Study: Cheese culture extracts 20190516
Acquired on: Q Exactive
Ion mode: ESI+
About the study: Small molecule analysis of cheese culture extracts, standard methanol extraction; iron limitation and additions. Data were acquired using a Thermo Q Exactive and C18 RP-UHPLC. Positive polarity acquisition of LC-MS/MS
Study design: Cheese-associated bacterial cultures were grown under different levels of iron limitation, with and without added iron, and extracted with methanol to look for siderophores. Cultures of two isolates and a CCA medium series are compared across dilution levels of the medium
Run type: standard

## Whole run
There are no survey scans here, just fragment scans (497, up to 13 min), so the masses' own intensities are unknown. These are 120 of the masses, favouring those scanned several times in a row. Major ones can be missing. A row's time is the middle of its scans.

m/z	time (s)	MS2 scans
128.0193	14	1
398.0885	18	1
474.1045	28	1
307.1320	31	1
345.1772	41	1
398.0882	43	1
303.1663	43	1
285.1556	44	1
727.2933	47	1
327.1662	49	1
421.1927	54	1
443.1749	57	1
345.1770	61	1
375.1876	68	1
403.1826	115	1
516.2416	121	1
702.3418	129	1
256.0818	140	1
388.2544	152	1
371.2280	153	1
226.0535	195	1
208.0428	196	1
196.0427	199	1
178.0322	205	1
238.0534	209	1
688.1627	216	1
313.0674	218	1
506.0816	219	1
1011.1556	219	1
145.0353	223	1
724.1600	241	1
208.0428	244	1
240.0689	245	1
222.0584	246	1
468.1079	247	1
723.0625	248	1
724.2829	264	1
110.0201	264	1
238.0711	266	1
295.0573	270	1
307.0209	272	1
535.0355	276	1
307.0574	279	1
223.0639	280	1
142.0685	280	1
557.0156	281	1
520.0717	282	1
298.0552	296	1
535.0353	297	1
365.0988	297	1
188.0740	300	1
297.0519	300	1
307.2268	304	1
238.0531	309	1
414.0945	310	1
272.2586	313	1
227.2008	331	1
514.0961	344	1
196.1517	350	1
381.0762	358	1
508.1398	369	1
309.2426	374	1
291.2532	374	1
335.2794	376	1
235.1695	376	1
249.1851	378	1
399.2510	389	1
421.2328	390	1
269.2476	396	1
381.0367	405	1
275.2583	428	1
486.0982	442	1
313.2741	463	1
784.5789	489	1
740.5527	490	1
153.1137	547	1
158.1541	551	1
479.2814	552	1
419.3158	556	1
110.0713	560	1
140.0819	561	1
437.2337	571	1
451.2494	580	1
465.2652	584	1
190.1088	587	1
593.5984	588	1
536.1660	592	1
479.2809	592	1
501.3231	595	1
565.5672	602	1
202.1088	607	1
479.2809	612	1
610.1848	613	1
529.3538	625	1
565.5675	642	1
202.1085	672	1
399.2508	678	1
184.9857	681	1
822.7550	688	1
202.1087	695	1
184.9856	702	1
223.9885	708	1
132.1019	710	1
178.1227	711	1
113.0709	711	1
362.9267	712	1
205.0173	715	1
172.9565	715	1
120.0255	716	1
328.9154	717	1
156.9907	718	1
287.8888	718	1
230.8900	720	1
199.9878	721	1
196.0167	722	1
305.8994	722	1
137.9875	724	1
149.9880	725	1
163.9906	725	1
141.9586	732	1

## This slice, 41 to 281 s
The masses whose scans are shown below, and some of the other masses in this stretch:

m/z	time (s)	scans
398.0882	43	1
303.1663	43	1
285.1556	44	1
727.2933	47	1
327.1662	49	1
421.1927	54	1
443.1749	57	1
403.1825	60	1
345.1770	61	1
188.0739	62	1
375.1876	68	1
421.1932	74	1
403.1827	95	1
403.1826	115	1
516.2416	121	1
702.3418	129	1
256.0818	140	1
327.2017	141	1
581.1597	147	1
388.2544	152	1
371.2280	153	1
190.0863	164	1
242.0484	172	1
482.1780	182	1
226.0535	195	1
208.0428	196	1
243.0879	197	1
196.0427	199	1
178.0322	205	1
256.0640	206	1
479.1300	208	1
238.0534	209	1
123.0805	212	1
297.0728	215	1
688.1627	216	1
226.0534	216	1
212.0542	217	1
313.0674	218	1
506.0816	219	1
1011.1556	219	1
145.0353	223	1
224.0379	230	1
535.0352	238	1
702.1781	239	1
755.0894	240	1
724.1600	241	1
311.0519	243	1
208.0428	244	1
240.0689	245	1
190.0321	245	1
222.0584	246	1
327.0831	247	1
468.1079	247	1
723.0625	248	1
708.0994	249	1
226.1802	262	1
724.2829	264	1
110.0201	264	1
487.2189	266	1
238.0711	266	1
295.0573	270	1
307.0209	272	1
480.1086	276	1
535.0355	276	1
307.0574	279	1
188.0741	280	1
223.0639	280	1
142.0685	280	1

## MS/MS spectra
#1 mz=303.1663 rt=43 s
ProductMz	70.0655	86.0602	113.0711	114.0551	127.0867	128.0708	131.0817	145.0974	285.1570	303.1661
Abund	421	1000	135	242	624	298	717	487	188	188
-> Likely formula C12H22N4O5 ([M+H]+, ion C12H23N4O5+). Estimated probability 0.91.
Chance of each structure for C12H22N4O5 [M+H]+: CC(=O)N(O)CCCC(N)C(=O)NC1CCCN(O)C1=O (in silico): 23%; not listed: 77%
Peak assignments: m/z 70.0655 C4H8N+; m/z 86.0602 C4H8NO+; m/z 113.0711 C5H9N2O+; m/z 114.0551 C5H8NO2+; m/z 127.0867 C6H11N2O+; m/z 128.0708 C6H10NO2+; m/z 131.0817 C5H11N2O2+; m/z 145.0974 C6H13N2O2+; m/z 285.1570 C12H21N4O4+ loss of H2O; m/z 303.1661 C12H23N4O5+ (precursor)

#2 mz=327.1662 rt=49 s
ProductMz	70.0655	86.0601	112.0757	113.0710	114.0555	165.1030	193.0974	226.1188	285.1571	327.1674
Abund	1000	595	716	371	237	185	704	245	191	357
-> The ion is C14H23N4O5+. Estimated probability 0.98. Class: Carboxylic acids and derivatives.
Chance of each structure for C14H24N4O6 [M+H-H2O]+: Rhodotorulic acid, CC(=O)N(O)CCCC1N=C(O)C(CCCN(O)C(C)=O)N=C1O: 28%; not listed: 72%
Peak assignments: m/z 70.0655 C4H8N+; m/z 86.0601 C4H8NO+; m/z 112.0757 C6H10NO+; m/z 113.0710 C5H9N2O+; m/z 114.0555 C5H8NO2+; m/z 165.1030 C9H13N2O+; m/z 193.0974 C10H13N2O2+; m/z 226.1188 C10H16N3O3+; m/z 327.1674 C14H23N4O5+ (precursor)

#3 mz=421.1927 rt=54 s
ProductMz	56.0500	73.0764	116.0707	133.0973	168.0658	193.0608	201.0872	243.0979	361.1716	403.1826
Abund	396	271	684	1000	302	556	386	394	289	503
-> Best structure, with high confidence: Schizokinen, CC(=O)N(O)CCCNC(=O)CC(O)(CC(=O)NCCCN(O)C(C)=O)C(=O)O (C16H28N4O9, [M+H]+). Estimated probability 0.91. Class: Fatty Acyls.
Chance of each structure for C16H28N4O9 [M+H]+: Schizokinen, CC(=O)N(O)CCCNC(=O)CC(O)(CC(=O)NCCCN(O)C(C)=O)C(=O)O: 91%; not listed: 9%
Peak assignments: m/z 56.0500 C3H6N+; m/z 73.0764 C3H9N2+; m/z 116.0707 C5H10NO2+ (piece *CCCN(O)C(C)=O); m/z 133.0973 C5H13N2O2+ (piece *NCCCN(O)C(C)=O); m/z 168.0658 C8H10NO3+; m/z 193.0608 C9H9N2O3+; m/z 201.0872 C8H13N2O4+; m/z 243.0979 C10H15N2O5+; m/z 361.1716 C14H25N4O7+ loss of C2H4O2; m/z 403.1826 C16H27N4O8+ loss of H2O

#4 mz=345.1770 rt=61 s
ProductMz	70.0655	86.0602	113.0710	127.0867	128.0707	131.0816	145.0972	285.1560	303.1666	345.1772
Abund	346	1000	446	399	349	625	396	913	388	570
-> Rhodotorulic acid, C14H24N4O6, [M+H]+, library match (level 2). SMILES CC(=O)N(O)CCCC1NC(=O)C(CCCN(O)C(C)=O)NC1=O.
Peak assignments: m/z 70.0655 C4H8N+; m/z 86.0602 C4H8NO+; m/z 113.0710 C5H9N2O+; m/z 127.0867 C6H11N2O+; m/z 128.0707 C6H10NO2+; m/z 131.0816 C5H11N2O2+; m/z 145.0972 C6H13N2O2+; m/z 285.1560 C12H21N4O4+ loss of C2H4O2; m/z 303.1666 C12H23N4O5+ loss of C2H2O; m/z 345.1772 C14H25N4O6+ (precursor)

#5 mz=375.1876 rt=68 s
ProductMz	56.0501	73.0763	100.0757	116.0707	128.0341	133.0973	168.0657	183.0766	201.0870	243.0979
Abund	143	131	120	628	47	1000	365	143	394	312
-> Likely formula C15H26N4O7 ([M+H]+, ion C15H27N4O7+). Estimated probability 0.97.
Chance of each structure for C15H26N4O7 [M+H]+: CC(=O)N(O)CCCNC(=O)CC(=O)CC(=O)NCCCN(O)C(C)=O (in silico): 22%; not listed: 78%
Peak assignments: m/z 56.0501 C3H6N+; m/z 73.0763 C3H9N2+; m/z 100.0757 C5H10NO+; m/z 116.0707 C5H10NO2+; m/z 128.0341 C5H6NO3+; m/z 133.0973 C5H13N2O2+; m/z 168.0657 C8H10NO3+; m/z 183.0766 C8H11N2O3+; m/z 201.0870 C8H13N2O4+; m/z 243.0979 C10H15N2O5+

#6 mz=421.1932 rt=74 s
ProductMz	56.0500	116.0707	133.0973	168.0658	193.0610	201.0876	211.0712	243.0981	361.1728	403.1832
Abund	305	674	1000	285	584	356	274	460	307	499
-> Best structure, with high confidence: Schizokinen, CC(=O)N(O)CCCNC(=O)CC(O)(CC(=O)NCCCN(O)C(C)=O)C(=O)O (C16H28N4O9, [M+H]+). Estimated probability 0.91. Class: Fatty Acyls.
Chance of each structure for C16H28N4O9 [M+H]+: Schizokinen, CC(=O)N(O)CCCNC(=O)CC(O)(CC(=O)NCCCN(O)C(C)=O)C(=O)O: 91%; not listed: 9%
Peak assignments: m/z 56.0500 C3H6N+; m/z 116.0707 C5H10NO2+ (piece *CCCN(O)C(C)=O); m/z 133.0973 C5H13N2O2+ (piece *NCCCN(O)C(C)=O); m/z 168.0658 C8H10NO3+; m/z 193.0610 C9H9N2O3+; m/z 201.0876 C8H13N2O4+; m/z 211.0712 C9H11N2O4+; m/z 243.0981 C10H15N2O5+; m/z 361.1728 C14H25N4O7+ loss of C2H4O2; m/z 403.1832 C16H27N4O8+ loss of H2O

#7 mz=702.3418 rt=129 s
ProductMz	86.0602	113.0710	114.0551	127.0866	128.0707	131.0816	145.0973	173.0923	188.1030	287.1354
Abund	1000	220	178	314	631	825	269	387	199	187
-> Likely formula C28H47N9O12 ([M+H]+, ion C28H48N9O12+). Estimated probability 0.97. Class: Carboxylic acids and derivatives.
Chance of each structure for C28H47N9O12 [M+H]+: CC(=O)N(O)CCCC1NC(=O)CNC(=O)CNC(=O)C(C)NC(=O)C(CCCN(O)C(C)=O)NC(=O)C(CCCN(O)C(C)=O)NC1=O (in silico): 15%; CC(=O)N(O)CCCC1N=C(O)CN=C(O)C(C)N=C(O)CN=C(O)C(CCCN(O)C(C)=O)N=C(O)C(CCCN(O)C(C)=O)N=C1O: 5%; not listed: 80%
Peak assignments: m/z 86.0602 C4H8NO+; m/z 113.0710 C5H9N2O+; m/z 114.0551 C5H8NO2+; m/z 127.0866 C6H11N2O+; m/z 128.0707 C6H10NO2+; m/z 131.0816 C5H11N2O2+; m/z 145.0973 C6H13N2O2+; m/z 173.0923 C7H13N2O3+; m/z 188.1030 C7H14N3O3+; m/z 287.1354 C11H19N4O5+

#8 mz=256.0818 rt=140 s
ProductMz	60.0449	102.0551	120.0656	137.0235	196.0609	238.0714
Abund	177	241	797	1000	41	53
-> [M+H]+, C11H13NO6, COC(=O)C(CO)N=C(O)c1cccc(O)c1O, methyl 2-[(2,3-dihydroxybenzoyl)amino]-3-hydroxypropanoate [level 2].
Peak assignments: m/z 60.0449 C2H6NO+; m/z 102.0551 C4H8NO2+; m/z 120.0656 C4H10NO3+; m/z 137.0235 C7H5O3+; m/z 238.0714 C11H12NO5+ loss of H2O

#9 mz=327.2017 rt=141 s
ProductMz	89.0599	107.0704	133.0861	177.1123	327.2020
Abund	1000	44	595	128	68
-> Best structure, with high confidence: heptaethylene glycol, OCCOCCOCCOCCOCCOCCOCCO (C14H30O8, [M+H]+). Estimated probability 0.98. Class: Organooxygen compounds.
Chance of each structure for C14H30O8 [M+H]+: heptaethylene glycol, OCCOCCOCCOCCOCCOCCOCCO: 98%; not listed: 2%
Peak assignments: m/z 89.0599 C4H9O2+ (piece *CCOCCO); m/z 107.0704 C4H11O3+ (piece *OCCOCCO); m/z 133.0861 C6H13O3+ (piece *CCOCCOCCO); m/z 177.1123 C8H17O4+ (piece *CCOCCOCCOCCO); m/z 327.2020 C14H31O8+ (precursor)

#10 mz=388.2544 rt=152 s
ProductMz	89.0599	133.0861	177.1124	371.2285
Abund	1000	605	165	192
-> Best structure, with high confidence: Octaethylene glycol, OCCOCCOCCOCCOCCOCCOCCOCCO (C16H34O9, [M+NH4]+). Estimated probability 0.91. Class: Organooxygen compounds.
Chance of each structure for C16H34O9 [M+NH4]+: Octaethylene glycol, OCCOCCOCCOCCOCCOCCOCCOCCO: 91%; not listed: 9%
Peak assignments: m/z 89.0599 C4H9O2+ (piece *CCOCCO); m/z 133.0861 C6H13O3+ (piece *CCOCCOCCO); m/z 177.1124 C8H17O4+ (piece *CCOCCOCCOCCO); m/z 371.2285 C16H35O9+ loss of NH3

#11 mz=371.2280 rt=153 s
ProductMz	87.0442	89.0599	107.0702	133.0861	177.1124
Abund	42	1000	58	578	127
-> Appears at about the same time as scan 10, and the two masses fit one molecule, C16H34O9, as [M+NH4]+ there and [M+H]+ here. The ion is then C16H35O9+.
Peak assignments: m/z 87.0442 C4H7O2+; m/z 89.0599 C4H9O2+; m/z 107.0702 C4H11O3+; m/z 133.0861 C6H13O3+; m/z 177.1124 C8H17O4+

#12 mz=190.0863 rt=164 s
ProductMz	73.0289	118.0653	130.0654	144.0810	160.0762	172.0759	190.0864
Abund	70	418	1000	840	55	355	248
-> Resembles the [M+H]+ spectrum of Indolelactic acid (O=C(O)C(O)Cc1c[nH]c2ccccc12, m/z 206.0812); the precursor differs by -O. 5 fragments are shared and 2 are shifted. Likely C11H11NO2, observed as [M+H]+. The scaffold is a hypothesis.
Peak assignments: m/z 118.0653 C8H8N+ loss of C3H4O2; m/z 130.0654 C9H8N+ loss of C2H4O2; m/z 144.0810 C10H10N+ loss of CH2O2; m/z 160.0762 C10H10NO+ loss of CH2O; m/z 172.0759 C11H10NO+ loss of H2O; m/z 190.0864 C11H12NO2+ (precursor)

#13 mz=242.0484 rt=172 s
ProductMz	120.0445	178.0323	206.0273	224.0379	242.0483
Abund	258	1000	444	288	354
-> Likely formula C10H11NO4S ([M+H]+, ion C10H12NO4S+). Estimated probability 0.98.
Chance of each structure for C10H11NO4S [M+H]+: O=C(O)c1ccccc1NC(CS)C(=O)O (in silico): 8%; Oc1ccccc1C1=NC(O)(C(O)O)CS1 (in silico): 4%; not listed: 88%
Peak assignments: m/z 120.0445 C7H6NO+; m/z 178.0323 C9H8NOS+ loss of CH2O2 + H2O; m/z 206.0273 C10H8NO2S+ loss of 2 H2O; m/z 224.0379 C10H10NO3S+ loss of H2O; m/z 242.0483 C10H12NO4S+ (precursor)

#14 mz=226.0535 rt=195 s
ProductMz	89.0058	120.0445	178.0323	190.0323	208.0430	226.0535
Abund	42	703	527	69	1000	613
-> Likely formula C10H11NO3S ([M+H]+, ion C10H12NO3S+). Estimated probability 0.96.
Chance of each structure for C10H11NO3S [M+H]+: OCC1N=C(c2ccccc2O)SC1O (in silico): 5%; Oc1ccccc1C1=NC(C(O)O)CS1 (in silico): 4%; OCC1(O)CSC(c2ccccc2O)=N1 (in silico): 3%; not listed: 88%
Peak assignments: m/z 89.0058 C3H5OS+; m/z 120.0445 C7H6NO+; m/z 178.0323 C9H8NOS+ loss of CH4O2; m/z 190.0323 C10H8NOS+ loss of 2 H2O; m/z 208.0430 C10H10NO2S+ loss of H2O; m/z 226.0535 C10H12NO3S+ (precursor)

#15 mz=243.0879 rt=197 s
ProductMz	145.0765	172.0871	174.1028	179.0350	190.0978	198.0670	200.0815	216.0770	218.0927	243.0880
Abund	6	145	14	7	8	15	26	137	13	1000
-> Putatively lumichrome (C12H10N4O2, [M+H]+): Cc1cc2nc3nc(O)nc(O)c3nc2cc1C.
Peak assignments: m/z 172.0871 C10H10N3+ loss of C2HNO2; m/z 198.0670 C11H8N3O+ loss of CH3NO; m/z 200.0815 C11H10N3O+ loss of HNCO; m/z 216.0770 C11H10N3O2+ loss of HCN; m/z 243.0880 C12H11N4O2+ (precursor)

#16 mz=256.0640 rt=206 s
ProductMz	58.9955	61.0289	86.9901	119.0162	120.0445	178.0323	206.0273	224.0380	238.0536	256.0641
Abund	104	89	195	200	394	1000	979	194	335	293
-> Likely formula C11H13NO4S ([M+H]+, ion C11H14NO4S+). Estimated probability 0.98.
Peak assignments: m/z 58.9955 C2H3S+; m/z 61.0289 C2H5O2+; m/z 86.9901 C3H3OS+; m/z 119.0162 C4H7O2S+; m/z 120.0445 C7H6NO+; m/z 178.0323 C9H8NOS+ loss of C2H6O3; m/z 206.0273 C10H8NO2S+; m/z 224.0380 C10H10NO3S+ loss of CH4O; m/z 238.0536 C11H12NO3S+ loss of H2O; m/z 256.0641 C11H14NO4S+ (precursor)

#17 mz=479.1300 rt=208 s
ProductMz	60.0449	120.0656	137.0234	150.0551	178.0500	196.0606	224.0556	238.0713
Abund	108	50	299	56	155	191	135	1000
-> The ion is C21H23N2O11+. Estimated probability 1.00.
Peak assignments: m/z 60.0449 C2H6NO+; m/z 120.0656 C4H10NO3+; m/z 137.0234 C7H5O3+; m/z 150.0551 C8H8NO2+; m/z 178.0500 C9H8NO3+; m/z 196.0606 C9H10NO4+; m/z 224.0556 C10H10NO5+; m/z 238.0713 C11H12NO5+

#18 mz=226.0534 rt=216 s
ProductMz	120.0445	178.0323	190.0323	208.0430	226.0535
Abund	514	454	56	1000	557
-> Likely formula C10H11NO3S ([M+H]+, ion C10H12NO3S+). Estimated probability 0.96.
Chance of each structure for C10H11NO3S [M+H]+: OCC1N=C(c2ccccc2O)SC1O (in silico): 5%; Oc1ccccc1C1=NC(C(O)O)CS1 (in silico): 4%; OCC1(O)CSC(c2ccccc2O)=N1 (in silico): 3%; not listed: 88%
Peak assignments: m/z 120.0445 C7H6NO+; m/z 178.0323 C9H8NOS+ loss of CH4O2; m/z 190.0323 C10H8NOS+ loss of 2 H2O; m/z 208.0430 C10H10NO2S+ loss of H2O; m/z 226.0535 C10H12NO3S+ (precursor)

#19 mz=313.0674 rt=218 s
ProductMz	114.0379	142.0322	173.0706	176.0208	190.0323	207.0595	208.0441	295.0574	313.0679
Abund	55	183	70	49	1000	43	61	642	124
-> Likely formula C13H16N2O3S2 ([M+H]+, ion C13H17N2O3S2+). Estimated probability 0.99.
Chance of each structure for C13H16N2O3S2 [M+H]+: Oc1ccccc1C1=NC(C2NC(C(O)O)CS2)CS1 (in silico): 18%; not listed: 82%
Peak assignments: m/z 114.0379 C5H8NS+; m/z 142.0322 C6H8NOS+; m/z 173.0706 C10H9N2O+; m/z 176.0208 C6H10NOS2+; m/z 190.0323 C10H8NOS+; m/z 207.0595 C10H11N2OS+; m/z 295.0574 C13H15N2O2S2+ loss of H2O; m/z 313.0679 C13H17N2O3S2+ (precursor)

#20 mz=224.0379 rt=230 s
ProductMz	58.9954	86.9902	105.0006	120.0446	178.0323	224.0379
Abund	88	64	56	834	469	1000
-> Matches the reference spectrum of Dihydroaeruginoic acid. Formula C10H9NO3S, ion [M+H]+, structure c1ccc(C2=NC(C(=O)O)CS2)c(O)c1. (Organic acids and derivatives > Carboxylic acids and derivatives).
Peak assignments: m/z 58.9954 C2H3S+; m/z 86.9902 C3H3OS+; m/z 105.0006 C3H5O2S+; m/z 120.0446 C7H6NO+; m/z 178.0323 C9H8NOS+ loss of CH2O2; m/z 224.0379 C10H10NO3S+ (precursor)

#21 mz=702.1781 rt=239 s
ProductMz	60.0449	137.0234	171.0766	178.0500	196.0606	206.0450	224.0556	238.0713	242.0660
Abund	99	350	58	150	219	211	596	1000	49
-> The ion is C31H32N3O16+. Another ion of the same compound would help confirm this. Estimated probability 0.97.
Peak assignments: m/z 60.0449 C2H6NO+; m/z 137.0234 C7H5O3+; m/z 171.0766 C7H11N2O3+; m/z 178.0500 C9H8NO3+; m/z 196.0606 C9H10NO4+; m/z 206.0450 C10H8NO4+; m/z 224.0556 C10H10NO5+; m/z 238.0713 C11H12NO5+; m/z 242.0660 C10H12NO6+

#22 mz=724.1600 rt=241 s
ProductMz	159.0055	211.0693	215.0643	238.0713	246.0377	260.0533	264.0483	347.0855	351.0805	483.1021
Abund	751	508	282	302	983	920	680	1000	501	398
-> Likely formula C31H31N3O16 ([M+Na]+, ion C31H31N3NaO16+). Estimated probability 0.99.
Chance of each structure for C31H31N3O16 [M+Na]+: COC(=O)C(COC(=O)C(COC(=O)C(CO)NC(=O)c1cccc(O)c1O)NC(=O)c1cccc(O)c1O)NC(=O)c1cccc(O)c1O (in silico): 9%; CC(OC(=O)C(COC(=O)C(CO)NC(=O)c1cccc(O)c1O)NC(=O)c1cccc(O)c1O)C(NC(=O)c1cccc(O)c1O)C(=O)O (in silico): 3%; not listed: 88%
Peak assignments: m/z 159.0055 C7H4NaO3+; m/z 211.0693 C7H12N2NaO4+; m/z 215.0643 C6H12N2NaO5+; m/z 238.0713 C11H12NO5+; m/z 246.0377 C10H9NNaO5+; m/z 260.0533 C11H11NNaO5+; m/z 264.0483 C10H11NNaO6+; m/z 483.1021 C21H20N2NaO10+

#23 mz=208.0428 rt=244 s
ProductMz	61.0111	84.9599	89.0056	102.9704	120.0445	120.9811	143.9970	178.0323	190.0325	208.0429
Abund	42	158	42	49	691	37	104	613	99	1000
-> The ion is C10H10NO2S+. Estimated probability 1.00.
Peak assignments: m/z 61.0111 C2H5S+; m/z 89.0056 C3H5OS+; m/z 120.0445 C7H6NO+ loss of C3H4OS; m/z 178.0323 C9H8NOS+ loss of CH2O; m/z 190.0325 C10H8NOS+ loss of H2O; m/z 208.0429 C10H10NO2S+ (precursor)

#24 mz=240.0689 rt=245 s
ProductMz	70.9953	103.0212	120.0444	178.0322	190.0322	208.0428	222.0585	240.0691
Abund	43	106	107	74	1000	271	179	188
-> Likely formula C11H13NO3S ([M+H]+, ion C11H14NO3S+). Estimated probability 0.97.
Chance of each structure for C11H13NO3S [M+H]+: COC(O)C1CSC(c2ccccc2O)=N1 (in silico): 9%; COCC1(O)CSC(c2ccccc2O)=N1 (in silico): 4%; COC1(CO)CSC(c2ccccc2O)=N1 (in silico): 3%; COC1SC(c2ccccc2O)=NC1CO (in silico): 3%; not listed: 81%
Peak assignments: m/z 70.9953 C3H3S+; m/z 103.0212 C4H7OS+; m/z 120.0444 C7H6NO+; m/z 178.0322 C9H8NOS+ loss of C2H6O2; m/z 190.0322 C10H8NOS+; m/z 208.0428 C10H10NO2S+ loss of CH4O; m/z 222.0585 C11H12NO2S+ loss of H2O; m/z 240.0691 C11H14NO3S+ (precursor)

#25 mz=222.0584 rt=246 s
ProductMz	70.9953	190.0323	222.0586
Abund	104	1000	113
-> Appears at about the same time as scan 24, and the two masses fit one molecule, C11H13NO3S, as [M+H]+ there and [M+H-H2O]+ here. The ion is then C11H12NO2S+.
Peak assignments: m/z 70.9953 C3H3S+; m/z 190.0323 C10H8NOS+ loss of CH4O; m/z 222.0586 C11H12NO2S+ (precursor)

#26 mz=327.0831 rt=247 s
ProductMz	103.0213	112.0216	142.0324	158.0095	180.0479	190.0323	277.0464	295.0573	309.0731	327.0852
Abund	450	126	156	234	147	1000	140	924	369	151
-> Likely formula C14H18N2O3S2 ([M+H]+, ion C14H19N2O3S2+). Estimated probability 1.00.
Chance of each structure for C14H18N2O3S2 [M+H]+: COC(O)C1CSC(C2CSC(c3ccccc3O)=N2)N1 (in silico): 20%; not listed: 80%
Peak assignments: m/z 103.0213 C4H7OS+; m/z 112.0216 C5H6NS+; m/z 142.0324 C6H8NOS+; m/z 158.0095 C6H8NS2+; m/z 180.0479 C9H10NOS+; m/z 190.0323 C10H8NOS+; m/z 277.0464 C13H13N2OS2+; m/z 295.0573 C13H15N2O2S2+ loss of CH4O; m/z 309.0731 C14H17N2O2S2+ loss of H2O; m/z 327.0852 C14H19N2O3S2+ (precursor)

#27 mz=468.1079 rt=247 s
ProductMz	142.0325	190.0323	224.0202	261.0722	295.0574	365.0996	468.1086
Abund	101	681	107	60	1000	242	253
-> Likely formula C20H25N3O4S3 ([M+H]+, ion C20H26N3O4S3+). Estimated probability 0.93. Class: Carboxylic acids and derivatives.
Chance of each structure for C20H25N3O4S3 [M+H]+: CC(C)(C1=NC(C(=O)O)CS1)C(O)C1CSC(C2CSC(c3ccccc3O)=N2)N1 (in silico): 13%; CC(C1=NC(C)(C(=O)O)CS1)C(O)C1CSC(C2CSC(c3ccccc3O)=N2)N1 (in silico): 6%; COC(=O)C1(C)CSC(CC(O)C2CSC(C3CSC(c4ccccc4O)=N3)N2)=N1 (in silico): 4%; not listed: 77%
Peak assignments: m/z 142.0325 C6H8NOS+; m/z 190.0323 C10H8NOS+; m/z 224.0202 C10H10NOS2+; m/z 261.0722 C10H17N2O2S2+; m/z 295.0574 C13H15N2O2S2+; m/z 365.0996 C17H21N2O3S2+; m/z 468.1086 C20H26N3O4S3+ (precursor)

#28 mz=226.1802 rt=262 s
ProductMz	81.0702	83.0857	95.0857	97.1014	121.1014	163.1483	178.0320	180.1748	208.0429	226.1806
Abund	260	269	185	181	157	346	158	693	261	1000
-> The ion is C13H24NO2+. Estimated probability 1.00.
Peak assignments: m/z 81.0702 C6H9+; m/z 83.0857 C6H11+; m/z 95.0857 C7H11+; m/z 97.1014 C7H13+; m/z 121.1014 C9H13+; m/z 163.1483 C12H19+ loss of CH5NO2; m/z 180.1748 C12H22N+ loss of CH2O2; m/z 226.1806 C13H24NO2+ (precursor)

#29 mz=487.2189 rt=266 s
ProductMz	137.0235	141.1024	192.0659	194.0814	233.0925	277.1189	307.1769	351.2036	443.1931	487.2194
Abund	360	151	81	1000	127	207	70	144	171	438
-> Likely formula C24H30N4O7 ([M+H]+, ion C24H31N4O7+). Estimated probability 0.96. Class: Benzene and substituted derivatives.
Chance of each structure: CC1OC(c2cccc(O)c2O)=NC1C(=O)NCCCNCCCNC(=O)c1cccc(O)c1O as [M+H]+ (in silico): 19%; CC(O)C(NC(=O)c1cccc(O)c1O)C(=O)NCCCNCCCNC(=O)c1cccc(O)c1O as [M+H-H2O]+: 6%; not listed: 75%
Peak assignments: m/z 137.0235 C7H5O3+; m/z 141.1024 C7H13N2O+; m/z 192.0659 C10H10NO3+; m/z 194.0814 C10H12NO3+; m/z 233.0925 C12H13N2O3+; m/z 277.1189 C14H17N2O4+; m/z 307.1769 C15H23N4O3+; m/z 351.2036 C17H27N4O4+; m/z 443.1931 C22H27N4O6+ loss of C2H4O; m/z 487.2194 C24H31N4O7+ (precursor)

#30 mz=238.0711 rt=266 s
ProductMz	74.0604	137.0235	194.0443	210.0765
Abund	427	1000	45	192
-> Tentative composition C11H12NO5+. Estimated probability 0.63.
Chance of each structure for C11H11NO5 [M+H]+: CC1OC(c2cccc(O)c2O)=NC1C(=O)O: 7%; CC1OC(=O)C1NC(=O)c1cccc(O)c1O: 4%; not listed: 89%
Peak assignments: m/z 74.0604 C3H8NO+; m/z 137.0235 C7H5O3+; m/z 194.0443 C9H8NO4+ loss of C2H4O; m/z 210.0765 C10H12NO4+ loss of CO

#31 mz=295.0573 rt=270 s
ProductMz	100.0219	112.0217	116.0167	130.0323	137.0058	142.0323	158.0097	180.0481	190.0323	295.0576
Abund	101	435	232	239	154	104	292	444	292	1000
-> Likely formula C13H14N2O2S2 ([M+H]+, ion C13H15N2O2S2+). Estimated probability 0.98.
Peak assignments: m/z 100.0219 C4H6NS+; m/z 112.0217 C5H6NS+; m/z 116.0167 C4H6NOS+; m/z 130.0323 C5H8NOS+; m/z 137.0058 C7H5OS+; m/z 142.0323 C6H8NOS+; m/z 158.0097 C6H8NS2+; m/z 180.0481 C9H10NOS+; m/z 190.0323 C10H8NOS+; m/z 295.0576 C13H15N2O2S2+ (precursor)

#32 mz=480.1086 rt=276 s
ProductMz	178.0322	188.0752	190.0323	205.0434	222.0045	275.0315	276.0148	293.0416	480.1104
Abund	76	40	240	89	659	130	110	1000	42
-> Likely formula C21H25N3O4S3 ([M+H]+, ion C21H26N3O4S3+). Estimated probability 0.96.
Peak assignments: m/z 178.0322 C9H8NOS+; m/z 188.0752 C8H14NO2S+; m/z 190.0323 C10H8NOS+; m/z 205.0434 C10H9N2OS+; m/z 222.0045 C10H8NOS2+; m/z 275.0315 C13H11N2OS2+; m/z 293.0416 C13H13N2O2S2+; m/z 480.1104 C21H26N3O4S3+ (precursor)

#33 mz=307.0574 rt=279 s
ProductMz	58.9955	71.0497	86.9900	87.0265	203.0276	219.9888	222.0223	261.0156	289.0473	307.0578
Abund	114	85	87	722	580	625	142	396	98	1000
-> Likely formula C14H14N2O2S2 ([M+H]+, ion C14H15N2O2S2+). Estimated probability 0.91.
Peak assignments: m/z 58.9955 C2H3S+; m/z 71.0497 C4H7O+; m/z 86.9900 C3H3OS+; m/z 87.0265 C4H7S+; m/z 203.0276 C10H7N2OS+; m/z 219.9888 C10H6NOS2+ loss of C4H9NO; m/z 261.0156 C12H9N2OS2+ loss of C2H6O; m/z 289.0473 C14H13N2OS2+ loss of H2O; m/z 307.0578 C14H15N2O2S2+ (precursor)

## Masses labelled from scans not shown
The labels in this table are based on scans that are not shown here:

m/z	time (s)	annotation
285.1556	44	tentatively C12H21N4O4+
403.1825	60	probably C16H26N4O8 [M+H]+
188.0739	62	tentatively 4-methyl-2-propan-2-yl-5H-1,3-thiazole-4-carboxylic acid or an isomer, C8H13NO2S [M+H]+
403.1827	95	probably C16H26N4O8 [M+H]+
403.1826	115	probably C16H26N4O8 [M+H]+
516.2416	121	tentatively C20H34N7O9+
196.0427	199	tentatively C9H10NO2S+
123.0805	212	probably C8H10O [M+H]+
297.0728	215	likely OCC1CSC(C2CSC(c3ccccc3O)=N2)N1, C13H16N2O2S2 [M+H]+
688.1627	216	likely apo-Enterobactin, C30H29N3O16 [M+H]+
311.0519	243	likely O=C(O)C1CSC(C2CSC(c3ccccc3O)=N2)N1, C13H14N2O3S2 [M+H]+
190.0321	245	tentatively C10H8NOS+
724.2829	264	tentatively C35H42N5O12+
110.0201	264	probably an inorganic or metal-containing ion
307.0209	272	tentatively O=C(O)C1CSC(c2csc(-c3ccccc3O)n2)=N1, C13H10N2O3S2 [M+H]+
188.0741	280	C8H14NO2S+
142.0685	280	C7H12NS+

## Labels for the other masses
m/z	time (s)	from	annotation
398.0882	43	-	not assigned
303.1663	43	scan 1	probably C12H22N4O5 [M+H]+
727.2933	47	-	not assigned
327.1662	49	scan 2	C14H23N4O5+
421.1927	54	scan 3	Schizokinen, C16H28N4O9 [M+H]+
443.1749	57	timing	probably [M+Na]+ of the molecule that gives 421.1927 (Schizokinen)
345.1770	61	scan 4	putatively Rhodotorulic acid, C14H24N4O6 [M+H]+
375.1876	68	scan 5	probably C15H26N4O7 [M+H]+
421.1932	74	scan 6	Schizokinen, C16H28N4O9 [M+H]+
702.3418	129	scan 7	probably C28H47N9O12 [M+H]+
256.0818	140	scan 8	putatively methyl 2-[(2,3-dihydroxybenzoyl)amino]-3-hydroxypropanoate, C11H13NO6 [M+H]+
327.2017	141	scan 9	heptaethylene glycol, C14H30O8 [M+H]+, usually a lab contaminant
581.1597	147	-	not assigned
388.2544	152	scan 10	Octaethylene glycol, C16H34O9 [M+NH4]+, usually a lab contaminant
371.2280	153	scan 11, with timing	probably [M+H]+ of the molecule that gives 388.2544 (Octaethylene glycol), usually a lab contaminant
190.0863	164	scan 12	probably C11H11NO2 [M+H]+
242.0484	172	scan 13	probably C10H11NO4S [M+H]+
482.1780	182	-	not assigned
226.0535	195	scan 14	probably C10H11NO3S [M+H]+
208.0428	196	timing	probably [M+H-H2O]+ of the molecule that gives 226.0535 (C10H11NO3S)
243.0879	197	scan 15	putatively lumichrome, C12H10N4O2 [M+H]+
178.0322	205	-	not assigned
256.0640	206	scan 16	probably C11H13NO4S [M+H]+
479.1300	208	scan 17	C21H23N2O11+
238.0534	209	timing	probably [M+H-H2O]+ of the molecule that gives 256.0640 (C11H13NO4S)
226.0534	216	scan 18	probably C10H11NO3S [M+H]+
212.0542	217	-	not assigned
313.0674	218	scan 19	probably C13H16N2O3S2 [M+H]+
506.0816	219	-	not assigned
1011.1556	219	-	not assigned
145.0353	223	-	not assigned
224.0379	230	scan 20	putatively Dihydroaeruginoic acid, C10H9NO3S [M+H]+
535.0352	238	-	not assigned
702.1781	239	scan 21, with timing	probably [M+H]+ of the molecule that gives 724.1600 (C31H31N3O16)
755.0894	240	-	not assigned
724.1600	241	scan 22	probably C31H31N3O16 [M+Na]+
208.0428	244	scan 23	C10H10NO2S+
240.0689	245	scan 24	probably C11H13NO3S [M+H]+
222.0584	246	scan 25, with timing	probably [M+H-H2O]+ of the molecule that gives 240.0689 (C11H13NO3S)
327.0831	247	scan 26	probably C14H18N2O3S2 [M+H]+
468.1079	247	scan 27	probably C20H25N3O4S3 [M+H]+
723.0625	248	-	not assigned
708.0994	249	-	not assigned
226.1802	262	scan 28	C13H24NO2+
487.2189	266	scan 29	probably C24H30N4O7 [M+H]+
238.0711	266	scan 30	tentatively C11H12NO5+
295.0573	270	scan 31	probably C13H14N2O2S2 [M+H]+
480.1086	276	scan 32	probably C21H25N3O4S3 [M+H]+
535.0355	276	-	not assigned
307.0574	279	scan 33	probably C14H14N2O2S2 [M+H]+
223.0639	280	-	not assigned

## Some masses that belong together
- At 54 s, 2 masses probably come from one molecule, Schizokinen (C16H28N4O9): 421.1927 [M+H]+ and 443.1749 [M+Na]+.
- At 152 s, 2 masses probably come from one molecule, Octaethylene glycol (C16H34O9), usually a lab contaminant: 388.2544 [M+NH4]+ and 371.2280 [M+H]+.
- At 195 s, 2 masses probably come from one molecule, C10H11NO3S: 226.0535 [M+H]+ and 208.0428 [M+H-H2O]+.
- At 206 s, 2 masses probably come from one molecule, C11H13NO4S: 256.0640 [M+H]+ and 238.0534 [M+H-H2O]+.
- At 241 s, 2 masses probably come from one molecule, C31H31N3O16: 724.1600 [M+Na]+ and 702.1781 [M+H]+.
- At 245 s, 2 masses probably come from one molecule, C11H13NO3S: 240.0689 [M+H]+ and 222.0584 [M+H-H2O]+.